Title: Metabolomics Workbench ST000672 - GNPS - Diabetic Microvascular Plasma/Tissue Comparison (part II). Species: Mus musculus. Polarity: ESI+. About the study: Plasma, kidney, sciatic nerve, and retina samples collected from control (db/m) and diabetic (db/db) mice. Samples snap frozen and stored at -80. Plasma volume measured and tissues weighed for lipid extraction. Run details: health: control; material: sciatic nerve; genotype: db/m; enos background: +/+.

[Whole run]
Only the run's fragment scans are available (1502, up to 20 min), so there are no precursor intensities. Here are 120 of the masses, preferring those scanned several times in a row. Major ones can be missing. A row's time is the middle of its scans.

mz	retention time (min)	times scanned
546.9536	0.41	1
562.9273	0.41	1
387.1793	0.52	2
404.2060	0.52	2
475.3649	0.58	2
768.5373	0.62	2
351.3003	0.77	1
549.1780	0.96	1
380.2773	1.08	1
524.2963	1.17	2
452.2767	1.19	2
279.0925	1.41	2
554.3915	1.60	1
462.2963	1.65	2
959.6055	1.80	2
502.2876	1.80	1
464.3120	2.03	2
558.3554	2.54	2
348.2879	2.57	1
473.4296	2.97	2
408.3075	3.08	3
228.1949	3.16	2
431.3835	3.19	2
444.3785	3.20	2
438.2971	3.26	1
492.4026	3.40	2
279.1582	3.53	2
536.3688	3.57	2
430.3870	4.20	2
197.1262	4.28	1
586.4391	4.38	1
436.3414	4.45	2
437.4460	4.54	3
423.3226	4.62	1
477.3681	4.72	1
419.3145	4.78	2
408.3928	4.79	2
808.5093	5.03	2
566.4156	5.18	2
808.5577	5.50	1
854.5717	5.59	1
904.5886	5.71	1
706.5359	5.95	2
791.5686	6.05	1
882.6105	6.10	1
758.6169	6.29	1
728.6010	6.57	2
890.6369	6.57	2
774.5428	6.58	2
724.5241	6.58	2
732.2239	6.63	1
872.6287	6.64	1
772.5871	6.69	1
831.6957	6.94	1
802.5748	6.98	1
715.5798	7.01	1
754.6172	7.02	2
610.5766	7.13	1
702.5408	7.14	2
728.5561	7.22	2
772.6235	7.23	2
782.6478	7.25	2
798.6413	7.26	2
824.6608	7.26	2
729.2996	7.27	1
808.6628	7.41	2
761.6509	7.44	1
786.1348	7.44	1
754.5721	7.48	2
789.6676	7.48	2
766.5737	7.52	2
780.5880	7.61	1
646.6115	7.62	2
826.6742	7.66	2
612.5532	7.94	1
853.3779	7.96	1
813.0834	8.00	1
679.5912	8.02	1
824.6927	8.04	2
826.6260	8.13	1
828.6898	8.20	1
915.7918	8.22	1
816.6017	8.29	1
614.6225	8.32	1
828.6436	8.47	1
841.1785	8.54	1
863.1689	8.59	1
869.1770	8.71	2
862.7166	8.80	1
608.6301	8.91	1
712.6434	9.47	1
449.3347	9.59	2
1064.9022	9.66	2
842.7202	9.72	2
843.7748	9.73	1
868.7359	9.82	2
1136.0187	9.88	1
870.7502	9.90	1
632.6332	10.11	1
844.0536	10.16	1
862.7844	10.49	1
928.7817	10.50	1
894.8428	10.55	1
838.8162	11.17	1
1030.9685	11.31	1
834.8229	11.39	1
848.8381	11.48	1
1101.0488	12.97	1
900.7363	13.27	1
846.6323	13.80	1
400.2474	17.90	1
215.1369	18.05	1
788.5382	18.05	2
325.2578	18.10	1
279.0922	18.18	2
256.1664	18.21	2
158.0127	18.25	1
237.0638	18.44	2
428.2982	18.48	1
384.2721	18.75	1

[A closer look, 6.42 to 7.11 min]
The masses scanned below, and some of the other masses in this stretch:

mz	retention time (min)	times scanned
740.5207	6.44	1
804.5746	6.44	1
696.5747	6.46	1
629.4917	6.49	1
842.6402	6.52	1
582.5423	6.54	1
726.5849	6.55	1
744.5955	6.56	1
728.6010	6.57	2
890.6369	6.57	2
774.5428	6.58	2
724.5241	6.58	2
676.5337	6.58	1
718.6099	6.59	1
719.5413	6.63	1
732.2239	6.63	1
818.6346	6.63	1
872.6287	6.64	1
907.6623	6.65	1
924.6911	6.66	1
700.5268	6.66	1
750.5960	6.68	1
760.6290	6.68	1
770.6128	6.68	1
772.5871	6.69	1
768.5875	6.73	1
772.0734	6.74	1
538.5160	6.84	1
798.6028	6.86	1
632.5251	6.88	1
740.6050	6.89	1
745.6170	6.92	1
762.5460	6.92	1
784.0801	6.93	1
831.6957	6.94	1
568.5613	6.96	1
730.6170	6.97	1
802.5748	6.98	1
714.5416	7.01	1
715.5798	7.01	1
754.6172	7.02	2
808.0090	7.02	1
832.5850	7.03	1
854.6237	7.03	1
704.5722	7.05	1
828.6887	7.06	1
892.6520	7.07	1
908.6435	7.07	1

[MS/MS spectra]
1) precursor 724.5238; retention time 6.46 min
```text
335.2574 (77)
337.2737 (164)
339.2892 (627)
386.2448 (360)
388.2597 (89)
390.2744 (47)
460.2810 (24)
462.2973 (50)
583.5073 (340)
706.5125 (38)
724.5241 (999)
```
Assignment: Tentatively the lipid PE O-36:5 (C41H74NO7P, [M+H]+). Estimated probability 0.64.
Fragment ions:
- 335.2574: C21H35O3+
- 337.2737: C21H37O3+
- 339.2892: C21H39O3+
- 386.2448: C20H37NO4P+
- 388.2597: C20H39NO4P+
- 390.2744: C20H41NO4P+
- 462.2973: C23H45NO6P+
- 583.5073: C39H67O3+
- 706.5125: C41H73NO6P+ loss of H2O
- 724.5241: precursor

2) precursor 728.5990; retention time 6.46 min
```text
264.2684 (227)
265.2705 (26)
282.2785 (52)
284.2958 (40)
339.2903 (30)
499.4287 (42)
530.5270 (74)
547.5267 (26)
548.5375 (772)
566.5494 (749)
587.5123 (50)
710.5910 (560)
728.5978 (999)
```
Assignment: [M+H]+ of HexCer 36:1;O2, C42H81NO8. Estimated probability 0.96.
Fragment ions:
- 264.2684: C18H34N+
- 282.2785: C18H36NO+
- 284.2958: C18H38NO+
- 530.5270: C36H68NO+
- 548.5375: C36H70NO2+
- 566.5494: C36H72NO3+
- 710.5910: C42H80NO7+ loss of H2O
- 728.5978: precursor

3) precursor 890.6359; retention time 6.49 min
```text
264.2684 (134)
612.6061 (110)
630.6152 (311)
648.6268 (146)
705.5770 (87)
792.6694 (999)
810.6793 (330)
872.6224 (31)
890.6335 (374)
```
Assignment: Tentatively the lipid SHexCer 42:2;O2 (C48H91NO11S, [M+H]+). Estimated probability 0.64.
Fragment ions:
- 264.2684: C18H34N+
- 612.6061: C42H78NO+
- 630.6152: C42H80NO2+
- 648.6268: C42H82NO3+
- 705.5770: C47H77O4+
- 792.6694: C48H90NO7+ loss of H2O4S
- 810.6793: C48H92NO8+ loss of SO3
- 890.6335: precursor

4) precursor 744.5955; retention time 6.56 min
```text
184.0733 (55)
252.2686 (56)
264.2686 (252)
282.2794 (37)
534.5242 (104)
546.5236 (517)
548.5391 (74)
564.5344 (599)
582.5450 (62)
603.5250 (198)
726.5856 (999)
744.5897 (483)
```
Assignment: Tentatively the lipid HexCer 36:1;O3 (C42H81NO9, [M+H]+). Estimated probability 0.54.
Fragment ions:
- 252.2686: C17H34N+
- 264.2686: C18H34N+
- 534.5242: C35H68NO2+
- 546.5236: C36H68NO2+
- 548.5391: C36H70NO2+
- 564.5344: C36H70NO3+
- 582.5450: C36H72NO4+
- 726.5856: C42H80NO8+ loss of H2O
- 744.5897: precursor

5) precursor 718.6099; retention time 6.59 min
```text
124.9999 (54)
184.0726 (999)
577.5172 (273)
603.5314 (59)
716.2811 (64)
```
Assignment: Candidate ion formulas, none certain: C41H85NO6P+, score 0.36.

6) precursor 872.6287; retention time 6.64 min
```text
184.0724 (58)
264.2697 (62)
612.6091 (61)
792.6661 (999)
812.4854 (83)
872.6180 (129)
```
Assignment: Comes out with scan 3, and together they fit one molecule, C48H91NO11S, as [M+H]+ there and [M+H-H2O]+ here. The ion is then C48H90NO10S+.
Fragment ions:
- 264.2697: C18H34N+
- 792.6661: C48H90NO7+ loss of SO3
- 872.6180: precursor

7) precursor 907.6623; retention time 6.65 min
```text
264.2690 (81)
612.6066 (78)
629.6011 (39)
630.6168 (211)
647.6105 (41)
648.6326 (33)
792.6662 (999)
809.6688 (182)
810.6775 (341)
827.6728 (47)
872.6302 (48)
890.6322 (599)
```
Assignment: Ion C48H95N2O11S+, likely [M+NH4]+ of C48H91NO11S; structure open. Estimated probability 0.98.
Fragment ions:
- 264.2690: C18H34N+
- 612.6066: C42H78NO+
- 630.6168: C42H80NO2+
- 810.6775: C48H92NO8+ loss of H3NO3S
- 827.6728: C47H91N2O9+ loss of CH4O2S
- 872.6302: C48H90NO10S+ loss of H2O + NH3
- 890.6322: C48H92NO11S+ loss of NH3

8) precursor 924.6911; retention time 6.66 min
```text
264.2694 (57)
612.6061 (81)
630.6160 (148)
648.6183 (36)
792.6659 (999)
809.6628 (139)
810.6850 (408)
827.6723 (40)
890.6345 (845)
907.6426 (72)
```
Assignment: Best ion formula, uncertain: C48H98N3O11S+. Another ion of the same compound would help confirm this. Estimated probability 0.82.
Fragment ions:
- 264.2694: C18H34N+
- 612.6061: C37H78N3O3+
- 827.6723: C47H91N2O9+

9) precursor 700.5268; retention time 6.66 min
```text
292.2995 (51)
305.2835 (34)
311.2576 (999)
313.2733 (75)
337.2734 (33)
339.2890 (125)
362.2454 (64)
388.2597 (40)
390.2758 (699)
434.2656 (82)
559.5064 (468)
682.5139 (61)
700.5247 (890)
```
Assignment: Ion C39H75NO7P+, likely [M+H]+ of C39H74NO7P; structure open. Estimated probability 1.00.
Fragment ions:
- 292.2995: C20H38N+
- 311.2576: C19H35O3+
- 313.2733: C19H37O3+
- 339.2890: C21H39O3+
- 390.2758: C20H41NO4P+
- 434.2656: C21H41NO6P+
- 559.5064: C37H67O3+
- 682.5139: C39H73NO6P+ loss of H2O
- 700.5247: precursor

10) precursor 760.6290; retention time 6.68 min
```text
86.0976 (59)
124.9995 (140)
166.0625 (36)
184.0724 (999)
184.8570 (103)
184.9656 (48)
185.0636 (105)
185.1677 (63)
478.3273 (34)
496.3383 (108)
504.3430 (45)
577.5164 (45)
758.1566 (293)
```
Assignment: Ion C42H87N3O6P+, likely [M+NH4]+ of C42H83N2O6P; structure open. Estimated probability 0.82.
Fragment ions:
- 124.9995: C2H6O4P+
- 504.3430: C26H51NO6P+

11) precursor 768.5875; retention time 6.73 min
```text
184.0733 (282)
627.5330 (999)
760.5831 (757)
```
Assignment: Ion C44H83NO7P+, likely [M+H]+ of C44H82NO7P; structure open. Estimated probability 0.74.
Fragment ions:
- 184.0733: C5H15NO4P+
- 627.5330: C41H71O4+

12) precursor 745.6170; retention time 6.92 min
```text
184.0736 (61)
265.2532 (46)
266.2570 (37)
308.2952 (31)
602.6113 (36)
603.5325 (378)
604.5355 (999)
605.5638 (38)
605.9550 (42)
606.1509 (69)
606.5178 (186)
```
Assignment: Tentatively the lipid PE-Cer 40:1;O2 (C42H85N2O6P, [M+H]+). Estimated probability 0.56.
Fragment ions:
- 184.0736: C5H15NO4P+
- 265.2532: C18H33O+
- 606.5178: C34H73NO5P+

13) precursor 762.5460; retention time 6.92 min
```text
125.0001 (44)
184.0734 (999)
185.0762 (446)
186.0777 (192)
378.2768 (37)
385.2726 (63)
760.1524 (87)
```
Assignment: Best ion formula, uncertain: C44H77NO7P+. Estimated probability 0.78.
Fragment ions:
- 125.0001: C2H6O4P+
- 184.0734: C5H15NO4P+

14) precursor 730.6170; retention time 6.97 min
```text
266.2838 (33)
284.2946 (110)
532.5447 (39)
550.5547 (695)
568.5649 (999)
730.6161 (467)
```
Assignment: Likely the lipid HexCer 36:0;O2 (C42H83NO8, [M+H]+). Estimated probability 0.81.
Fragment ions:
- 284.2946: C18H38NO+
- 550.5547: C36H72NO2+
- 568.5649: C36H74NO3+
- 730.6161: precursor

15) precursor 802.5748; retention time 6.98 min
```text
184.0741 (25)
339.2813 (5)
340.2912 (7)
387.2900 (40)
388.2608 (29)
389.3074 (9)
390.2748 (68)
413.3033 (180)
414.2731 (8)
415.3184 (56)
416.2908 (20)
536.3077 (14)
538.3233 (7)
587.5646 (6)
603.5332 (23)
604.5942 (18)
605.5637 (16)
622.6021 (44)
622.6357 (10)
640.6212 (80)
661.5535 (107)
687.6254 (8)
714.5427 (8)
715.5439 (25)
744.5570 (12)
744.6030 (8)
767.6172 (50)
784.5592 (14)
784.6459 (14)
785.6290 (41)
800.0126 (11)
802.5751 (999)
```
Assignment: Best ion formula, uncertain: C47H81NO7P+. Estimated probability 0.81.
Fragment ions:
- 184.0741: C5H15NO4P+
- 387.2900: C25H39O3+
- 390.2748: C20H41NO4P+
- 415.3184: C27H43O3+
- 416.2908: C22H43NO4P+
- 603.5332: C39H71O4+
- 622.6021: C44H78O+•
- 715.5439: C44H76O5P+ loss of C3H5NO2
- 784.5592: C47H79NO6P+ loss of H2O
- 802.5751: precursor

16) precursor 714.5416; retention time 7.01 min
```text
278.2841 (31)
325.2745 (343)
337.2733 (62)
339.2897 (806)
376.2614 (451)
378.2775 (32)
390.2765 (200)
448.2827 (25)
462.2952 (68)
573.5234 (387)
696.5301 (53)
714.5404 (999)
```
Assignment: Best ion formula, uncertain: C40H77NO7P+.
Fragment ions:
- 325.2745: C20H37O3+
- 337.2733: C21H37O3+
- 339.2897: C21H39O3+
- 462.2952: C23H45NO6P+
- 573.5234: C38H69O3+
- 696.5301: C40H75NO6P+ loss of H2O
- 714.5404: precursor

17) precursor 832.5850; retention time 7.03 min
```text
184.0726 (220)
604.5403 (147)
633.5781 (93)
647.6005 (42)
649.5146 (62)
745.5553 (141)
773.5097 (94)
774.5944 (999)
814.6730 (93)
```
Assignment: Best ion formula, uncertain: C46H84NNaO8P+. A better scan would help confirm this.

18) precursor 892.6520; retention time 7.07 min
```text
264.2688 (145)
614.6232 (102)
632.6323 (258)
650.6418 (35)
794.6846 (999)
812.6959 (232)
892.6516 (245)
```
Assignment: Ion C48H94NO11S+, likely [M+H]+ of C48H93NO11S; structure open. Estimated probability 0.99.
Fragment ions:
- 264.2688: C18H34N+
- 614.6232: C42H80NO+
- 632.6323: C42H82NO2+
- 794.6846: C48H92NO7+ loss of H2O4S
- 812.6959: C48H94NO8+ loss of SO3
- 892.6516: precursor

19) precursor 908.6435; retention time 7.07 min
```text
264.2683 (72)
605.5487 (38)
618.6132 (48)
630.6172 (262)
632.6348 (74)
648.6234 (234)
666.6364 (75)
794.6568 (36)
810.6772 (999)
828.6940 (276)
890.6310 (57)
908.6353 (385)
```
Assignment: Ion C48H94NO12S+, likely [M+H]+ of C48H93NO12S; structure open. Estimated probability 0.97.
Fragment ions:
- 264.2683: C18H34N+
- 630.6172: C42H80NO2+
- 632.6348: C42H82NO2+
- 666.6364: C42H84NO4+
- 810.6772: C48H92NO8+ loss of H2O4S
- 828.6940: C48H94NO9+ loss of SO3

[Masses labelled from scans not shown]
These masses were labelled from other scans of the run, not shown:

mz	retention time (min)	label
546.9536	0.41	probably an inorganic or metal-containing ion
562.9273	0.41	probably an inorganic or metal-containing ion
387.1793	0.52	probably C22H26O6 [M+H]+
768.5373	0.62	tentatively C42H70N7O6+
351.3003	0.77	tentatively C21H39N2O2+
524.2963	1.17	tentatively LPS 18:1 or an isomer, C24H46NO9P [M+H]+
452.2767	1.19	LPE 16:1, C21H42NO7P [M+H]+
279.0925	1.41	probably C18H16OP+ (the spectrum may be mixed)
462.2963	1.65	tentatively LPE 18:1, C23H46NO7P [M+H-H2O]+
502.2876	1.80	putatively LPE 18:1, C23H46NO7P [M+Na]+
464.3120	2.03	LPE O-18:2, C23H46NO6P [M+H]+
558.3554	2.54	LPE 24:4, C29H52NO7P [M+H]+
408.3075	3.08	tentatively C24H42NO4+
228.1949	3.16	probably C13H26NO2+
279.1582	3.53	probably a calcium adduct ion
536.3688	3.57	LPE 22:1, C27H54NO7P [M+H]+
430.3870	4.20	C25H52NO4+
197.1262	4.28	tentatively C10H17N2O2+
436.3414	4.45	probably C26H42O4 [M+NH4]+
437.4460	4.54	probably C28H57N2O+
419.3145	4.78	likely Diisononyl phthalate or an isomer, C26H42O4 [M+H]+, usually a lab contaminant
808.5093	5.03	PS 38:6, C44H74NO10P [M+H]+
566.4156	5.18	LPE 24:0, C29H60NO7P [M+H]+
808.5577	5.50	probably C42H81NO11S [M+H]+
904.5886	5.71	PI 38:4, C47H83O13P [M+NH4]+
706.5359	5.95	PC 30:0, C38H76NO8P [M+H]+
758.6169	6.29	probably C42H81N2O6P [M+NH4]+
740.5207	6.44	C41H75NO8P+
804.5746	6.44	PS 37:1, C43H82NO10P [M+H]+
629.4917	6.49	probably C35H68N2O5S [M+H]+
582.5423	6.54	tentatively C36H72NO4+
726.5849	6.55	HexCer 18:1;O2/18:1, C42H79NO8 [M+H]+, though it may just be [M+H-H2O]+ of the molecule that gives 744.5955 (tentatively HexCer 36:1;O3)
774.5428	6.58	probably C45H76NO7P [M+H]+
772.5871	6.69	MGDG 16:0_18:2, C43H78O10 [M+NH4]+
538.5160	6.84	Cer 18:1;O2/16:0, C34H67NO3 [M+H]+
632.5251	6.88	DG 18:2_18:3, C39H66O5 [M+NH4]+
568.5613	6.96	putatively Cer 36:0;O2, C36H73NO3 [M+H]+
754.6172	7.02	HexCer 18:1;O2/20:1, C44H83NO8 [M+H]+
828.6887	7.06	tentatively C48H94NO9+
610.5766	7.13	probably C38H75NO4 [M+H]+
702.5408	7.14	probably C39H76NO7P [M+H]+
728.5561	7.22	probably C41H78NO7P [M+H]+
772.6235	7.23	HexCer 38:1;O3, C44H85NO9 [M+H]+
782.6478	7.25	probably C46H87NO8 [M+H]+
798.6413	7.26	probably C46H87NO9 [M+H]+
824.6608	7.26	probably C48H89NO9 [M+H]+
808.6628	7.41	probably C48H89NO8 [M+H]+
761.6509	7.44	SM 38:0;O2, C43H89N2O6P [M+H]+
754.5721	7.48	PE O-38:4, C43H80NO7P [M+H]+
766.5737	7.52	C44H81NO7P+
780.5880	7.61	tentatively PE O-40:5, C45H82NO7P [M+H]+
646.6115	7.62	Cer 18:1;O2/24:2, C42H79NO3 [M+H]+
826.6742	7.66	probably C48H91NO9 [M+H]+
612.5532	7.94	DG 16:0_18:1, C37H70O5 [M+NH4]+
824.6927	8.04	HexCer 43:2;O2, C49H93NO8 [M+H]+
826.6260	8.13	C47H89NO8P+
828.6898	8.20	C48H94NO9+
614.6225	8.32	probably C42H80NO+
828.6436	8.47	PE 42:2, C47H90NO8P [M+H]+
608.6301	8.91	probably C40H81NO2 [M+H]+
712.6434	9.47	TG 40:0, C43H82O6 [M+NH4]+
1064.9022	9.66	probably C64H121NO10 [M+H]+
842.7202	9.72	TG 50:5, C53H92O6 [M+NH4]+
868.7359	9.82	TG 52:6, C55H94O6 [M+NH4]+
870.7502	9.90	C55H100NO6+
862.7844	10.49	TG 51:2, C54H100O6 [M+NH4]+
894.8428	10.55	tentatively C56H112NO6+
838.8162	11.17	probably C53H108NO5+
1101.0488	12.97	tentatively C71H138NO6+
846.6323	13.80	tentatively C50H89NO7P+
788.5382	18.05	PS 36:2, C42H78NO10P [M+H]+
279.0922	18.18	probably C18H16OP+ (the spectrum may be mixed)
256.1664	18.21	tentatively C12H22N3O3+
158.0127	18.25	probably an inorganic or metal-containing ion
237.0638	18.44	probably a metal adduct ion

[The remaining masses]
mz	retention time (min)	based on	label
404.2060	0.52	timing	probably [M+NH4]+ of the molecule that gives 387.1793 (C22H26O6)
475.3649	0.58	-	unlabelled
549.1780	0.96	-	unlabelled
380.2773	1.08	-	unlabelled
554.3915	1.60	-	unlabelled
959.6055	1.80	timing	probably [2M+H]+ of the molecule that gives 502.2876 (putatively LPE 18:1)
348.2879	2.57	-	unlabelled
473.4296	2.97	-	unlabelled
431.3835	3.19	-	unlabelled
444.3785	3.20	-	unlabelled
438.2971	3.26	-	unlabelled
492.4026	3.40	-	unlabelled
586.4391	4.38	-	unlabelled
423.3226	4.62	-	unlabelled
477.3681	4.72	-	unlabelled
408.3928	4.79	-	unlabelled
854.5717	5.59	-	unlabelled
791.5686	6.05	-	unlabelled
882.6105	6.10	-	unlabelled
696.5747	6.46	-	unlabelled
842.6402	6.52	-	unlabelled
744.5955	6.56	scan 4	tentatively HexCer 36:1;O3, C42H81NO9 [M+H]+
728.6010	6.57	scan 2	HexCer 36:1;O2, C42H81NO8 [M+H]+
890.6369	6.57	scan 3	tentatively SHexCer 42:2;O2, C48H91NO11S [M+H]+
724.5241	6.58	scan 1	tentatively PE O-36:5, C41H74NO7P [M+H]+
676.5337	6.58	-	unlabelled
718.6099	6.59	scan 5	unlabelled
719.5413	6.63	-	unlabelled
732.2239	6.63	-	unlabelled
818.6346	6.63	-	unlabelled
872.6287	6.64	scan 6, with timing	probably [M+H-H2O]+ of the molecule that gives 890.6369 (tentatively SHexCer 42:2;O2)
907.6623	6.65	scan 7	probably C48H91NO11S [M+NH4]+
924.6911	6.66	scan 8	tentatively C48H98N3O11S+
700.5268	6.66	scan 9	probably C39H74NO7P [M+H]+
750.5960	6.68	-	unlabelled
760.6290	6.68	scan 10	probably C42H83N2O6P [M+NH4]+
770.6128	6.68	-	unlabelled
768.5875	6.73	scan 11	probably C44H82NO7P [M+H]+
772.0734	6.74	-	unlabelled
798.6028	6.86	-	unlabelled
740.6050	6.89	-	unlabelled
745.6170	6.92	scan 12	tentatively PE-Cer 40:1;O2, C42H85N2O6P [M+H]+
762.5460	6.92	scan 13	tentatively C44H77NO7P+
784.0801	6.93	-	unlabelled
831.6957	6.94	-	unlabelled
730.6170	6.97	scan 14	likely HexCer 36:0;O2, C42H83NO8 [M+H]+
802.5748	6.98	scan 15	tentatively C47H81NO7P+
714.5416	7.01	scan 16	tentatively C40H77NO7P+
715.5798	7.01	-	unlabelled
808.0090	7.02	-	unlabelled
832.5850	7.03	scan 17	tentatively C46H84NNaO8P+
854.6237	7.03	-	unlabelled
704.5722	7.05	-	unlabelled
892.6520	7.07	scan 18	probably C48H93NO11S [M+H]+
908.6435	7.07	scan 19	probably C48H93NO12S [M+H]+
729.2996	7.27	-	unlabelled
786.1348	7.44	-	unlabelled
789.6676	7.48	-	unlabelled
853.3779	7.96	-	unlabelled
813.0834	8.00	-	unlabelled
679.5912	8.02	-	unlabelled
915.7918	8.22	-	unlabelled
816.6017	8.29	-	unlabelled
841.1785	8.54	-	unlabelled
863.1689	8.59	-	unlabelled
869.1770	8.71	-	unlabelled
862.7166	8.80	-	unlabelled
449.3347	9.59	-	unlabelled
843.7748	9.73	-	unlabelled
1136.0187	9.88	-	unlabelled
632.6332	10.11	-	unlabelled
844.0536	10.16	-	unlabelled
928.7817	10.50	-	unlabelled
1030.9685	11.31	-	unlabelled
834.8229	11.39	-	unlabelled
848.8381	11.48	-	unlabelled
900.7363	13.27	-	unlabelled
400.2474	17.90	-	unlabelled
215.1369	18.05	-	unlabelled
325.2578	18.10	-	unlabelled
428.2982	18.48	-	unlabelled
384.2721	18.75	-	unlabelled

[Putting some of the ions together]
- At 0.52 min, 2 masses probably come from one molecule, C22H26O6: 387.1793 [M+H]+ and 404.2060 [M+NH4]+.
- At 1.80 min, 2 masses probably come from one molecule, putatively LPE 18:1 (C23H46NO7P): 502.2876 [M+Na]+ and 959.6055 [2M+H]+.
- At 6.57 min, 2 masses probably come from one molecule, tentatively SHexCer 42:2;O2 (C48H91NO11S): 890.6369 [M+H]+ and 872.6287 [M+H-H2O]+.